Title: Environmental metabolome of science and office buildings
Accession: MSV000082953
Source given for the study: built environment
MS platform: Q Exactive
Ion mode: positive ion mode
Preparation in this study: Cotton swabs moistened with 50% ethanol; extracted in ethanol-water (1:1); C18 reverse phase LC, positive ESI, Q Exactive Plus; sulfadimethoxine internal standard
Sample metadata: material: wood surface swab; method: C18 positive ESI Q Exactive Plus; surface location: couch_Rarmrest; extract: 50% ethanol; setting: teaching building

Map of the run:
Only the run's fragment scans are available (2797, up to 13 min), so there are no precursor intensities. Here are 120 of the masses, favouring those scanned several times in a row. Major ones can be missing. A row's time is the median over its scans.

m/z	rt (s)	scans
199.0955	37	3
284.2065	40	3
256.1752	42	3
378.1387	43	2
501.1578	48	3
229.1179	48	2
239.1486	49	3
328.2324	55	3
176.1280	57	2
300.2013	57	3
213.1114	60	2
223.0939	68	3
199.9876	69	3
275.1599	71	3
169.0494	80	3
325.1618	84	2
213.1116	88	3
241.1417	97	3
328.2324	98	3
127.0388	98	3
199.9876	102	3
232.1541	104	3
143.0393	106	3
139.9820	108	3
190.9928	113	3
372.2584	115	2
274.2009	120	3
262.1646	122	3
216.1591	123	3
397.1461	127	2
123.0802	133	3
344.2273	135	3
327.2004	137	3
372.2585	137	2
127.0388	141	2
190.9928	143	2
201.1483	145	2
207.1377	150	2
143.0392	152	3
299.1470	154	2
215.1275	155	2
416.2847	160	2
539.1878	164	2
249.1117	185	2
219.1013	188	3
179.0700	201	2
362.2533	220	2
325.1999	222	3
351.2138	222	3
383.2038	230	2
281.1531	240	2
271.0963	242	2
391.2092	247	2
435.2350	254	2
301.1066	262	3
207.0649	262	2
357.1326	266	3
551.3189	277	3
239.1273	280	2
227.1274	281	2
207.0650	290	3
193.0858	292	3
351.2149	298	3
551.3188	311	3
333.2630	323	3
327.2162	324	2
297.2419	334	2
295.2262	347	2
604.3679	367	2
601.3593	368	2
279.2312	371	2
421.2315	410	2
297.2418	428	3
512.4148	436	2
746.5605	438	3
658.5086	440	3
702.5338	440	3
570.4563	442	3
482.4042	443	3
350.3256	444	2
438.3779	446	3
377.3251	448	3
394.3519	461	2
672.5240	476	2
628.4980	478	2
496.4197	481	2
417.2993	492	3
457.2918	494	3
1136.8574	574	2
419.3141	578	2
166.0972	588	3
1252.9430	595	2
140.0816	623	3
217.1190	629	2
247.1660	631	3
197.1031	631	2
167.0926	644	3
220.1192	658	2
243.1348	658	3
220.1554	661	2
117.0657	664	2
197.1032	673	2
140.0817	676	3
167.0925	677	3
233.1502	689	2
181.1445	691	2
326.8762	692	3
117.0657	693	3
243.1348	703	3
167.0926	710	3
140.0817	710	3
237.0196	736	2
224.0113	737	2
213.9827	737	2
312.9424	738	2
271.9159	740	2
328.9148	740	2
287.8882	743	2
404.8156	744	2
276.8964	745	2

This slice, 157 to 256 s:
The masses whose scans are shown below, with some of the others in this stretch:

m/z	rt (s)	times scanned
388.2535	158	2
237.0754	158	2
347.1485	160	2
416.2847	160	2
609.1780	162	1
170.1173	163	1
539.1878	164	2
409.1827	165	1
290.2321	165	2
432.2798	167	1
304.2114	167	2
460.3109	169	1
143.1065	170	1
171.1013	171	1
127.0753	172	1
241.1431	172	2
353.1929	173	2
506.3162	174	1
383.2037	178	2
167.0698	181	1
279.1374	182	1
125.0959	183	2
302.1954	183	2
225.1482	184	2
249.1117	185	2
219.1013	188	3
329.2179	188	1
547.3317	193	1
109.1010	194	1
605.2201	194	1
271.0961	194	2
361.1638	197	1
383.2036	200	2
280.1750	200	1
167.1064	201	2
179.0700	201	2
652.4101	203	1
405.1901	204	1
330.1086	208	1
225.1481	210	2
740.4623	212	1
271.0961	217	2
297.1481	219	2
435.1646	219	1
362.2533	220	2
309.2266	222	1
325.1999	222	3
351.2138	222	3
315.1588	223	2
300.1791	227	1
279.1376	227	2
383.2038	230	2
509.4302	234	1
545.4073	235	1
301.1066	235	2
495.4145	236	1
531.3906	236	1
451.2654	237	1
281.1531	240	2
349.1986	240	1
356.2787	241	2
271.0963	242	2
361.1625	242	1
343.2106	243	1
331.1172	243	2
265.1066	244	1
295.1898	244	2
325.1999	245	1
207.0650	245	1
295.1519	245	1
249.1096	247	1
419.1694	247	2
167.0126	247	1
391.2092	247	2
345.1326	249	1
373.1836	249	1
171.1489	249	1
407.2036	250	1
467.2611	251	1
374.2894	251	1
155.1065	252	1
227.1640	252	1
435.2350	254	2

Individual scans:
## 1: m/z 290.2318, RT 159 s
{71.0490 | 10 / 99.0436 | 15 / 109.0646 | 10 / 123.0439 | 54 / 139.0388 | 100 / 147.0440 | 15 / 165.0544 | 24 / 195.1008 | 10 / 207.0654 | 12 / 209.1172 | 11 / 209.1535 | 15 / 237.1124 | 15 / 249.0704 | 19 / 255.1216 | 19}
Fragments with one fitting formula: 71.0490 C4H7O+.

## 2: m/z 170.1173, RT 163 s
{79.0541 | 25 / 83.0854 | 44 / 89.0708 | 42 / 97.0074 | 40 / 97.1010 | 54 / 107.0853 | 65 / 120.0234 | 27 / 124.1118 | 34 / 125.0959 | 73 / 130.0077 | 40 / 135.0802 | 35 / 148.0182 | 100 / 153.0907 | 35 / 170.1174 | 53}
Ion formula C9H16NO2+; adduct and structure open.
Peaks:
170.1174 = precursor
153.0907 = C9H13O2+ (loss of NH3)
135.0802 = C9H11O+ (loss of H2O + NH3)
125.0959 = C8H13O+ (loss of CH3NO)
124.1118 = C8H14N+ (loss of CH2O2)
107.0853 = C8H11+ (loss of CH5NO2)
97.1010 = C7H13+ (loss of C2H3NO2)
83.0854 = C6H11+ (loss of C3H5NO2)
79.0541 = C6H7+ (loss of C3H9NO2)

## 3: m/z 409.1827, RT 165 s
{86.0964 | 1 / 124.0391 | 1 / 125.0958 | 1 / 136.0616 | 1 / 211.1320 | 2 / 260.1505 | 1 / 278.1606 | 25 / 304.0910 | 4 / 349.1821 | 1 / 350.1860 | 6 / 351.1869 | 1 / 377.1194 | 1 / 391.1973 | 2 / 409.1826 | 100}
Ion formula C16H34KO9+; adduct and structure open. Another ion of the same compound would help confirm this.

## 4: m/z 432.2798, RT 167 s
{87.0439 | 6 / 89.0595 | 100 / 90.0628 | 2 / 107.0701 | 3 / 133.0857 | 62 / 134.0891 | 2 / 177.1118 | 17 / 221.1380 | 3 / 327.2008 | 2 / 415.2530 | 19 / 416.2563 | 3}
[M+NH4]+ of C18H38O10, probably Nonaethylene glycol, OCCOCCOCCOCCOCCOCCOCCOCCOCCO.
Ranked candidates for C18H38O10 [M+NH4]+:
Nonaethylene glycol, OCCOCCOCCOCCOCCOCCOCCOCCOCCO 0.88
not listed 0.12
Peaks:
415.2530 = C18H39O10+ (loss of NH3)
177.1118 = C8H17O4+ (piece *CCOCCOCCOCCO)
133.0857 = C6H13O3+ (piece *CCOCCOCCO)
89.0595 = C4H9O2+ (piece *CCOCCO)
87.0439 = C4H7O2+

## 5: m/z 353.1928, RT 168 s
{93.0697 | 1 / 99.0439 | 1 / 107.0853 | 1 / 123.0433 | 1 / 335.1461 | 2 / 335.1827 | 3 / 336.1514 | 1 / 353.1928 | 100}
Likely formula C17H30O6 ([M+Na]+, ion C17H30NaO6+).
Peaks:
353.1928 = precursor
335.1827 = C17H28NaO5+ (loss of H2O)
123.0433 = C7H7O2+
107.0853 = C8H11+
99.0439 = C5H7O2+
93.0697 = C7H9+

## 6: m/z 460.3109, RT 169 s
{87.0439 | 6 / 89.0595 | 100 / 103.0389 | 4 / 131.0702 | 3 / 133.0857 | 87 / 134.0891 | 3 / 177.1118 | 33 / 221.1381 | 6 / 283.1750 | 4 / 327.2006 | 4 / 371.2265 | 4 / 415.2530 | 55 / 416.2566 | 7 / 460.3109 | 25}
[M+NH4]+ of C20H42O10; best candidate, uncertain: PEG-10EO, CCOCCOCCOCCOCCOCCOCCOCCOCCOCCO.
Ranked candidates for C20H42O10 [M+NH4]+:
PEG-10EO, CCOCCOCCOCCOCCOCCOCCOCCOCCOCCO 0.55
not listed 0.45
Peaks:
460.3109 = precursor
415.2530 = C18H39O10+ (loss of C2H7N)
371.2265 = C16H35O9+ (loss of C4H11NO)
283.1750 = C12H27O7+
221.1381 = C10H21O5+
177.1118 = C8H17O4+
133.0857 = C6H13O3+
89.0595 = C4H9O2+
87.0439 = C4H7O2+

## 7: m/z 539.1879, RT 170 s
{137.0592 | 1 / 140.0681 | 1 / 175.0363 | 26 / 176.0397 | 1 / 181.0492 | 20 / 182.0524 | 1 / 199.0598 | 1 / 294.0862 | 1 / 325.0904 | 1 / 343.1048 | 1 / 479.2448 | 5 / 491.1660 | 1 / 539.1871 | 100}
Ion formula probably C27H32NaO10+.
Ranked candidates for C27H32O10 [M+Na]+:
COc1cc(C(O)C(CO)Oc2ccc(C(O)C(CO)c3ccc(O)c(OC)c3)cc2OC)ccc1O 0.31
not listed 0.69
Peaks:
539.1871 = precursor
491.1660 = C26H28NaO8+ (loss of CH4O2)
325.0904 = C15H17O8+
199.0598 = C9H11O5+
181.0492 = C9H9O4+
175.0363 = C8H8NaO3+

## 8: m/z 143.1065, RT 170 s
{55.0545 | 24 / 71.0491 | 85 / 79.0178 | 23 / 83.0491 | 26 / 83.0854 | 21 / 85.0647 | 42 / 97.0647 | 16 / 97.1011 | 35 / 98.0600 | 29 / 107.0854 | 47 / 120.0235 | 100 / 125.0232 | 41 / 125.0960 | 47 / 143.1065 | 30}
Ion formula C8H15O2+; adduct and structure open.
Peaks:
143.1065 = precursor
125.0960 = C8H13O+ (loss of H2O)
107.0854 = C8H11+ (loss of 2 H2O)
97.1011 = C7H13+ (loss of CH2O2)
97.0647 = C6H9O+ (loss of C2H6O)
85.0647 = C5H9O+ (loss of C3H6O)
83.0854 = C6H11+ (loss of C2H4O2)
83.0491 = C5H7O+ (loss of C3H8O)
71.0491 = C4H7O+ (loss of C4H8O)
55.0545 = C4H7+ (loss of C4H8O2)

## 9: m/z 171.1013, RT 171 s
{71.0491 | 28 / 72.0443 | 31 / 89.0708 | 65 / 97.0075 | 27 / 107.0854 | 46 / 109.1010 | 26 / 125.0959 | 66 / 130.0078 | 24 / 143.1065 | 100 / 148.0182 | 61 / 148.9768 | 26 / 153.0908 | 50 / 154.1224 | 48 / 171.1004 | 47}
Likely formula C9H14O3 ([M+H]+, ion C9H15O3+).
Peaks:
171.1004 = precursor
153.0908 = C9H13O2+ (loss of H2O)
143.1065 = C8H15O2+ (loss of CO)
125.0959 = C8H13O+ (loss of CH2O2)
109.1010 = C8H13+ (loss of CH2O3)
107.0854 = C8H11+ (loss of CH2O2 + H2O)
71.0491 = C4H7O+

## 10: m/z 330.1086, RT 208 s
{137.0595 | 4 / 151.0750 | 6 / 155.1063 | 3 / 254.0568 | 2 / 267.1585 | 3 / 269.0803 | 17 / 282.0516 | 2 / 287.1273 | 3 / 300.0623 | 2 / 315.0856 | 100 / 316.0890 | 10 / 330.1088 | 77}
Likely metal adduct ion.

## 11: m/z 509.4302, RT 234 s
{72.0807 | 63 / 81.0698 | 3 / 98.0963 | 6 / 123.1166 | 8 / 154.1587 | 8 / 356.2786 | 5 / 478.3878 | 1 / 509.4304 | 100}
Bis(1,2,2,6,6-pentamethyl-4-piperidyl) sebacate, C30H56N2O4, [M+H]+, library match (level 2). SMILES CC1(C)CC(OC(=O)CCCCCCCCC(=O)OC2CC(C)(C)N(C)C(C)(C)C2)CC(C)(C)N1C.
Peaks:
509.4304 = precursor
478.3878 = C29H52NO4+ (loss of CH5N)
356.2786 = C20H38NO4+ (piece *OC(=O)CCCCCCCCC(=O)OC1CC(C)(C)N(C)C(C)(C)C1)
154.1587 = C10H20N+ (piece *C1CC(C)(C)N(C)C(C)(C)C1)
123.1166 = C9H15+
98.0963 = C6H12N+
81.0698 = C6H9+
72.0807 = C4H10N+

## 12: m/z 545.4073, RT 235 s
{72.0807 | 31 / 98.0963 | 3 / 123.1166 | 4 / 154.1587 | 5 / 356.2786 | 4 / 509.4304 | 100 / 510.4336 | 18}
Losses from the precursor: HCl to 509.4304. Fragments with one fitting formula: 154.1587 C10H20N+, 72.0807 C4H10N+.

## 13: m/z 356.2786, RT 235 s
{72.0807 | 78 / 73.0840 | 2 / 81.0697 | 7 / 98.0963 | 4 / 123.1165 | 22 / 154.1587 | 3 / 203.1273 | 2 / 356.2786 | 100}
Ion formula C20H38NO4+; adduct and structure open.
Peaks:
356.2786 = precursor
154.1587 = C10H20N+
123.1165 = C9H15+
98.0963 = C6H12N+
81.0697 = C6H9+
72.0807 = C4H10N+

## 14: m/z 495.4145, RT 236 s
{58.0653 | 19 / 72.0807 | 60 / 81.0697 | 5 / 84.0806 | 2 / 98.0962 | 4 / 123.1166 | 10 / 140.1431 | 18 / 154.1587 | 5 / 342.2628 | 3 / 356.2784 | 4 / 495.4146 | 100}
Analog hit: Bis(2,2,6,6-tetramethyl-4-piperidyl)sebacate | CC1(C)CC(OC(=O)CCCCCCCCC(=O)OC2CC(C)(C)NC(C)(C)C2)CC(C)(C)N1 | [M+H]+ | delta +14.0157 | +CH2. Likely C29H54N2O4, observed as [M+H]+. Reads as one more CH2 (methylated form or homolog). Treat the relationship as a lead only.
Peaks:
495.4146 = precursor
356.2784 = C20H38NO4+
342.2628 = C19H36NO4+
154.1587 = C10H20N+
140.1431 = C9H18N+
123.1166 = C9H15+
98.0962 = C6H12N+
84.0806 = C5H10N+
81.0697 = C6H9+
72.0807 = C4H10N+
58.0653 = C3H8N+

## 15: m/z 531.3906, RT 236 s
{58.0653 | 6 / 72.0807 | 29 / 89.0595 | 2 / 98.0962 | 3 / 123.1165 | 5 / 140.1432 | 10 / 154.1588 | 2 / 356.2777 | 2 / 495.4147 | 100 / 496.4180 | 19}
Losses from the precursor: HCl to 495.4147. Fragments with one fitting formula: 140.1432 C9H18N+, 72.0807 C4H10N+, 58.0653 C3H8N+.

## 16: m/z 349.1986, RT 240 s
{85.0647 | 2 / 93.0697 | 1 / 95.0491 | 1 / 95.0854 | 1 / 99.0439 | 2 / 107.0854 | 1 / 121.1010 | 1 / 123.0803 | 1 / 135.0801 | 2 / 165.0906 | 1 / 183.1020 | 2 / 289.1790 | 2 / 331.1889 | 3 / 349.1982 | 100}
Ion formula probably C18H30NaO5+. This scan alone may not settle the call.
Peaks:
349.1982 = precursor
289.1790 = C18H25O3+
183.1020 = C10H15O3+
165.0906 = C10H13O2+
135.0801 = C9H11O+
123.0803 = C8H11O+
121.1010 = C9H13+
107.0854 = C8H11+
99.0439 = C5H7O2+
95.0854 = C7H11+
95.0491 = C6H7O+
93.0697 = C7H9+
85.0647 = C5H9O+

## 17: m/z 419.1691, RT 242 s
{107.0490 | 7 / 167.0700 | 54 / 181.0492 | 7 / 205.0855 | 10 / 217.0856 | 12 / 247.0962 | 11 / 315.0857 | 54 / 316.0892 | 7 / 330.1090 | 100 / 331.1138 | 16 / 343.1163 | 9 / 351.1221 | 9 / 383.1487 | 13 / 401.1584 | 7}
[M+H]+ of C22H26O8; probably syringaresinol, COc1cc(C2OCC3C(c4cc(OC)c(O)c(OC)c4)OCC23)cc(OC)c1O or a near isomer.
Ranked candidates for C22H26O8 [M+H]+:
syringaresinol, COc1cc(C2OCC3C(c4cc(OC)c(O)c(OC)c4)OCC23)cc(OC)c1O 0.33
not listed 0.67
Peaks:
401.1584 = C22H25O7+ (loss of H2O)
383.1487 = C22H23O6+ (loss of 2 H2O)
351.1221 = C21H19O5+
343.1163 = C19H19O6+ (loss of C3H8O2)
330.1090 = C18H18O6+•
315.0857 = C17H15O6+
247.0962 = C14H15O4+
217.0856 = C13H13O3+
205.0855 = C12H13O3+
181.0492 = C9H9O4+
167.0700 = C9H11O3+
107.0490 = C7H7O+

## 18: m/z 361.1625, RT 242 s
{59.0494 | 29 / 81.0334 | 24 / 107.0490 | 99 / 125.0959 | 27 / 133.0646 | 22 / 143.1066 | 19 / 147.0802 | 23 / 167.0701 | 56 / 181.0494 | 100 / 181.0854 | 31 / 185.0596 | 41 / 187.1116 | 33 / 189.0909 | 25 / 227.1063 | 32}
Fragments with one fitting formula: 167.0701 C9H11O3+, 143.1066 C8H15O2+, 125.0959 C8H13O+, 107.0490 C7H7O+, 81.0334 C5H5O+, 59.0494 C3H7O+.

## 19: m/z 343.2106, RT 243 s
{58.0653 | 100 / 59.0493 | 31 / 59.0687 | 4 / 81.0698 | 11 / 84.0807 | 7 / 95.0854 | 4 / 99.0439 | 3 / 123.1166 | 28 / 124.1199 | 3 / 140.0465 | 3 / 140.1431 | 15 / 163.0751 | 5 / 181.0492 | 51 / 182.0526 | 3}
Likely formula C18H30O6 ([M+H]+, ion C18H31O6+). This scan alone may not settle the call.
Peaks:
181.0492 = C9H9O4+
163.0751 = C10H11O2+
123.1166 = C9H15+
81.0698 = C6H9+
59.0493 = C3H7O+

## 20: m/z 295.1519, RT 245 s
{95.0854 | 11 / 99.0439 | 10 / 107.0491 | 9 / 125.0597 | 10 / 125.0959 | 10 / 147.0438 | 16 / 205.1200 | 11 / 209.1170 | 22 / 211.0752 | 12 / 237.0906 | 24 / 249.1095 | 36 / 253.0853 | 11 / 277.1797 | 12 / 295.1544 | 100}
Losses from the precursor: C2H6O to 249.1095. Fragments with one fitting formula: 125.0959 C8H13O+, 125.0597 C7H9O2+, 107.0491 C7H7O+, 99.0439 C5H7O2+, 95.0854 C7H11+.

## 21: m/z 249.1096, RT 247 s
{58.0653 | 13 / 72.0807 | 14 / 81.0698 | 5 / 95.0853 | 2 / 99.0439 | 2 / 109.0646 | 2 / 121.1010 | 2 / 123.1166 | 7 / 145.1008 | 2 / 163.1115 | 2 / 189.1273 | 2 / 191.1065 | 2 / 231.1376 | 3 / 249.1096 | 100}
Likely formula C12H18O4 ([M+Na]+, ion C12H18NaO4+). This scan alone may not settle the call.
Peaks:
249.1096 = precursor
191.1065 = C12H15O2+
163.1115 = C11H15O+ (loss of CH3NaO3)
145.1008 = C11H13+
123.1166 = C9H15+
121.1010 = C9H13+
109.0646 = C7H9O+
99.0439 = C5H7O2+
95.0853 = C7H11+
81.0698 = C6H9+

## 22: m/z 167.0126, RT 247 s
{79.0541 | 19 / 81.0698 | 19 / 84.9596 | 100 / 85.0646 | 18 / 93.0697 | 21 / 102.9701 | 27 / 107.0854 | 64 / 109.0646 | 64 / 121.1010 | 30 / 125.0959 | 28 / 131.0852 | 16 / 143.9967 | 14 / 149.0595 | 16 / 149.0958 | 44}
Likely calcium adduct ion: CaC5H7N2O2+.

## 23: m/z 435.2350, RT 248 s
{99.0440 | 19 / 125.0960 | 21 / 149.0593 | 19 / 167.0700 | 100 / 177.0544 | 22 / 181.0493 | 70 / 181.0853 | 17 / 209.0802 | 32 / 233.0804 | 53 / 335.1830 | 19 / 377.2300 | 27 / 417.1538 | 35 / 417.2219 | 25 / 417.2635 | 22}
Candidate ion formulas, none certain: C22H36NaO7+ 0.68. The first would be C22H36O7 as [M+Na]+. If C22H36NaO7+: fragments: 377.2300 C20H34NaO5+, 335.1830 C17H28NaO5+, 233.0804 C13H13O4+, 209.0802 C11H13O4+, 181.0853 C10H13O3+, 181.0493 C9H9O4+, 177.0544 C10H9O3+, 167.0700 C9H11O3+, 149.0593 C9H9O2+, 125.0960 C8H13O+, 99.0440 C5H7O2+.

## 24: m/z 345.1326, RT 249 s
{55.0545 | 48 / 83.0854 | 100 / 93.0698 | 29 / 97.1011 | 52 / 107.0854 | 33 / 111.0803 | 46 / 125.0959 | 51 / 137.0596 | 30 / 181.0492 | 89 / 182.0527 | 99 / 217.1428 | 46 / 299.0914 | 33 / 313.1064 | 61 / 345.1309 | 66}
Likely formula C19H20O6 ([M+H]+, ion C19H21O6+).
Peaks:
345.1309 = precursor
313.1064 = C18H17O5+ (loss of CH4O)
299.0914 = C17H15O5+ (loss of C2H6O)
181.0492 = C9H9O4+
137.0596 = C8H9O2+
125.0959 = C8H13O+
111.0803 = C7H11O+
107.0854 = C8H11+
97.1011 = C7H13+
93.0698 = C7H9+
83.0854 = C6H11+
55.0545 = C4H7+

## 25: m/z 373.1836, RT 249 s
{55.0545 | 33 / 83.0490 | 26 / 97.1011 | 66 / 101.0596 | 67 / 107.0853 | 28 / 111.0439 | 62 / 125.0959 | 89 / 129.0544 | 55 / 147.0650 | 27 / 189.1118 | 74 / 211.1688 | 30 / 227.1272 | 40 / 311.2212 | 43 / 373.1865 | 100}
Fragments with one fitting formula: 147.0650 C6H11O4+, 129.0544 C6H9O3+, 125.0959 C8H13O+, 111.0439 C6H7O2+, 107.0853 C8H11+, 101.0596 C5H9O2+, 97.1011 C7H13+, 83.0490 C5H7O+, 55.0545 C4H7+.

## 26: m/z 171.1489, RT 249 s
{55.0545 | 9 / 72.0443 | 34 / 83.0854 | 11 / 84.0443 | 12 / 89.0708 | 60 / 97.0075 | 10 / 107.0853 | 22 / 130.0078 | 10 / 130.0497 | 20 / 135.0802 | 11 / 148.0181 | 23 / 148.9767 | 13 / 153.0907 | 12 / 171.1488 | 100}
Likely formula C9H18N2O ([M+H]+, ion C9H19N2O+).
Peaks:
171.1488 = precursor
107.0853 = C8H11+
89.0708 = C3H9N2O+ (loss of C6H10)
84.0443 = C4H6NO+ (loss of C5H13N)
83.0854 = C6H11+ (loss of C3H8N2O)
72.0443 = C3H6NO+ (loss of C6H13N)
55.0545 = C4H7+

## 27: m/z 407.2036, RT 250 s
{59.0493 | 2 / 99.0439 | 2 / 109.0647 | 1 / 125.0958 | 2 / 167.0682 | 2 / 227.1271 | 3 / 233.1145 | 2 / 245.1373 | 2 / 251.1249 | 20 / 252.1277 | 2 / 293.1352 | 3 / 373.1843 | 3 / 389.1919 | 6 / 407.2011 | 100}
Likely formula C20H32O7 ([M+Na]+, ion C20H32NaO7+).
Peaks:
407.2011 = precursor
389.1919 = C20H30NaO6+ (loss of H2O)
293.1352 = C14H22NaO5+
251.1249 = C12H20NaO4+
245.1373 = C12H21O5+
233.1145 = C12H18NaO3+
227.1271 = C12H19O4+
167.0682 = C7H12NaO3+
125.0958 = C8H13O+
109.0647 = C7H9O+
99.0439 = C5H7O2+
59.0493 = C3H7O+

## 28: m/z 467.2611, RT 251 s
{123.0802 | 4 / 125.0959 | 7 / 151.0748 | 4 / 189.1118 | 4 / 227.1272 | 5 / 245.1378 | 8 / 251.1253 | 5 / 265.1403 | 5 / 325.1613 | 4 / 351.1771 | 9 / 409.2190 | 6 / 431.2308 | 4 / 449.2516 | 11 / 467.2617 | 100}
Ion formula probably C23H40NaO8+.
Peaks:
467.2617 = precursor
449.2516 = C23H38NaO7+ (loss of H2O)
409.2190 = C20H34NaO7+ (loss of C3H6O)
351.1771 = C17H28NaO6+
325.1613 = C15H26NaO6+
265.1403 = C13H22NaO4+
251.1253 = C12H20NaO4+
245.1378 = C12H21O5+
227.1272 = C12H19O4+
189.1118 = C9H17O4+
151.0748 = C9H11O2+
125.0959 = C8H13O+
123.0802 = C8H11O+

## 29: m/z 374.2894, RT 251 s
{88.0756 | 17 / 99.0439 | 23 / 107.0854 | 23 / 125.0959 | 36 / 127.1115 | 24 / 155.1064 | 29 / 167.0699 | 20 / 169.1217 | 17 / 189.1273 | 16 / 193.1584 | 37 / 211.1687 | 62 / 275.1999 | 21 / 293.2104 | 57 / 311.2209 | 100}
Ion formula C20H40NO5+; adduct and structure open. This scan alone may not settle the call.
Peaks:
311.2209 = C18H31O4+
293.2104 = C18H29O3+
275.1999 = C18H27O2+
211.1687 = C13H23O2+
193.1584 = C13H21O+
189.1273 = C13H17O+
169.1217 = C10H17O2+
167.0699 = C9H11O3+
155.1064 = C9H15O2+
127.1115 = C8H15O+
125.0959 = C8H13O+
107.0854 = C8H11+
99.0439 = C5H7O2+

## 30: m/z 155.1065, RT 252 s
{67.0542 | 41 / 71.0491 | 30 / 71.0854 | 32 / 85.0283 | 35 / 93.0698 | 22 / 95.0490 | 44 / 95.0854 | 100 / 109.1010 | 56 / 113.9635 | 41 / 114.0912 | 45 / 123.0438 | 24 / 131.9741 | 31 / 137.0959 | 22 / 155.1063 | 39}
Likely formula C9H14O2 ([M+H]+, ion C9H15O2+).
Ranked candidates for C9H14O2 [M+H]+:
5-pent-1-enyloxolan-2-one, CCCC=CC1CCC(=O)O1 0.13
4-Oxo-2-nonenal, CCCCCC(=O)C=CC=O 0.05
not listed 0.82
Peaks:
155.1063 = precursor
137.0959 = C9H13O+ (loss of H2O)
109.1010 = C8H13+ (loss of CH2O2)
95.0854 = C7H11+ (loss of C2H4O2)
95.0490 = C6H7O+ (loss of C3H8O)
93.0698 = C7H9+ (loss of C2H6O2)
85.0283 = C4H5O2+ (loss of C5H10)
71.0854 = C5H11+ (loss of C4H4O2)
71.0491 = C4H7O+ (loss of C5H8O)
67.0542 = C5H7+ (loss of C4H8O2)

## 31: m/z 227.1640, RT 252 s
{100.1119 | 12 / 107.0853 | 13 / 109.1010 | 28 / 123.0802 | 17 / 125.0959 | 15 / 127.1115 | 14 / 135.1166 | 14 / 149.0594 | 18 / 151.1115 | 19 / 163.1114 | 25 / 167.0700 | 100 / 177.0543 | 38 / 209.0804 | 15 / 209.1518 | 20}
Likely formula C13H22O3 ([M+H]+, ion C13H23O3+).

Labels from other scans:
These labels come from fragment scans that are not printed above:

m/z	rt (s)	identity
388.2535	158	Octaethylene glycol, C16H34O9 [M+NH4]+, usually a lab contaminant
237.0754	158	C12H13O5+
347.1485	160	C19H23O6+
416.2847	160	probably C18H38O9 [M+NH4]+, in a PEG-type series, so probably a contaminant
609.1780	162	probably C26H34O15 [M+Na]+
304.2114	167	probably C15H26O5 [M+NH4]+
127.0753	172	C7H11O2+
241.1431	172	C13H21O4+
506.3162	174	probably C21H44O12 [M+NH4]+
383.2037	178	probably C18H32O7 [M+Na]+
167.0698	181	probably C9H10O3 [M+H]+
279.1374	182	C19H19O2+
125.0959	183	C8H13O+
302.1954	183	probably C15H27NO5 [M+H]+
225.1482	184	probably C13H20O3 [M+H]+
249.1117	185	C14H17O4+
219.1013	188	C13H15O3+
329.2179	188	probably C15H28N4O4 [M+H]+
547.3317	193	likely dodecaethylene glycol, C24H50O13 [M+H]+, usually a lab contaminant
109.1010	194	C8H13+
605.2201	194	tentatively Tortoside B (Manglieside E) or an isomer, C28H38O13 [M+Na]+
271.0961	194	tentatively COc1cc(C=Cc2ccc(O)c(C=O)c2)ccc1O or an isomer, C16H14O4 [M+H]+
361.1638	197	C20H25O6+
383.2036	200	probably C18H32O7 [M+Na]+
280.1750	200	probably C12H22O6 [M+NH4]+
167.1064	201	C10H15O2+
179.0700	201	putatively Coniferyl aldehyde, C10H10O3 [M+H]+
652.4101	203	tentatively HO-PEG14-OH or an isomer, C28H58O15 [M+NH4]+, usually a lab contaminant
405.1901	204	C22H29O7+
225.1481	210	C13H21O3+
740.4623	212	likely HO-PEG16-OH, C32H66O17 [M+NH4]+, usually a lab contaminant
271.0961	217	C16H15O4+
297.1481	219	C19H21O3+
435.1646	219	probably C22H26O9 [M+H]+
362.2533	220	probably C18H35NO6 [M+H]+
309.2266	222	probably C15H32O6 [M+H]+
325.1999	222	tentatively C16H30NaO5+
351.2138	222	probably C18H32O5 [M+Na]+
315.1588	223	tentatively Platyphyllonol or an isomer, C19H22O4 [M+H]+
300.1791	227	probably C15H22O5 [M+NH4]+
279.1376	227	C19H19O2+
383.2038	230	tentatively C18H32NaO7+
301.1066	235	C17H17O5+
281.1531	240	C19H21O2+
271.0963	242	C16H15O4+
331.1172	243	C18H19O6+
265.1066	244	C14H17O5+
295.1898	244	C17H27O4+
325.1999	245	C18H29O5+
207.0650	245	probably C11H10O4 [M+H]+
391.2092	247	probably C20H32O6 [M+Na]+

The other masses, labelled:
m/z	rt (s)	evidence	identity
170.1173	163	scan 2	C9H16NO2+
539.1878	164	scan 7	tentatively C27H32NaO10+
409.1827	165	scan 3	probably C16H34KO9+
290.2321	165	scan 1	not assigned
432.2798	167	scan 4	likely Nonaethylene glycol, C18H38O10 [M+NH4]+, usually a lab contaminant
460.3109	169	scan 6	tentatively PEG-10EO, C20H42O10 [M+NH4]+, usually a lab contaminant
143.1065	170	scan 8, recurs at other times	C8H15O2+ (perhaps background, or a peak's tail)
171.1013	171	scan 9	probably C9H14O3 [M+H]+
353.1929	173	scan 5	probably C17H30O6 [M+Na]+
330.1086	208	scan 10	probably a metal adduct ion
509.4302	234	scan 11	putatively Bis(1,2,2,6,6-pentamethyl-4-piperidyl) sebacate, C30H56N2O4 [M+H]+, usually a lab contaminant
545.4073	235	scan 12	not assigned
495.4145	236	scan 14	probably C29H54N2O4 [M+H]+
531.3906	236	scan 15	not assigned
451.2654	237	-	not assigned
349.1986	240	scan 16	tentatively C18H30NaO5+
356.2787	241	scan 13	C20H38NO4+
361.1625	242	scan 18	not assigned
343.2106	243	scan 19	probably C18H30O6 [M+H]+
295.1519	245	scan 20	not assigned
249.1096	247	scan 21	probably C12H18O4 [M+Na]+
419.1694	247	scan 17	likely syringaresinol or an isomer, C22H26O8 [M+H]+
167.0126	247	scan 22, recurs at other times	probably a calcium adduct ion (perhaps background, or a peak's tail)
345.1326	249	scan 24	probably C19H20O6 [M+H]+
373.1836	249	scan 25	not assigned
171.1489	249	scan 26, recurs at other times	probably C9H18N2O [M+H]+ (perhaps background, or a peak's tail)
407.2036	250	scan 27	probably C20H32O7 [M+Na]+
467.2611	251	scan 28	tentatively C23H40NaO8+
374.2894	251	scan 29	probably C20H40NO5+
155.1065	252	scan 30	probably C9H14O2 [M+H]+
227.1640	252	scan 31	probably C13H22O3 [M+H]+
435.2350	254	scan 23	not assigned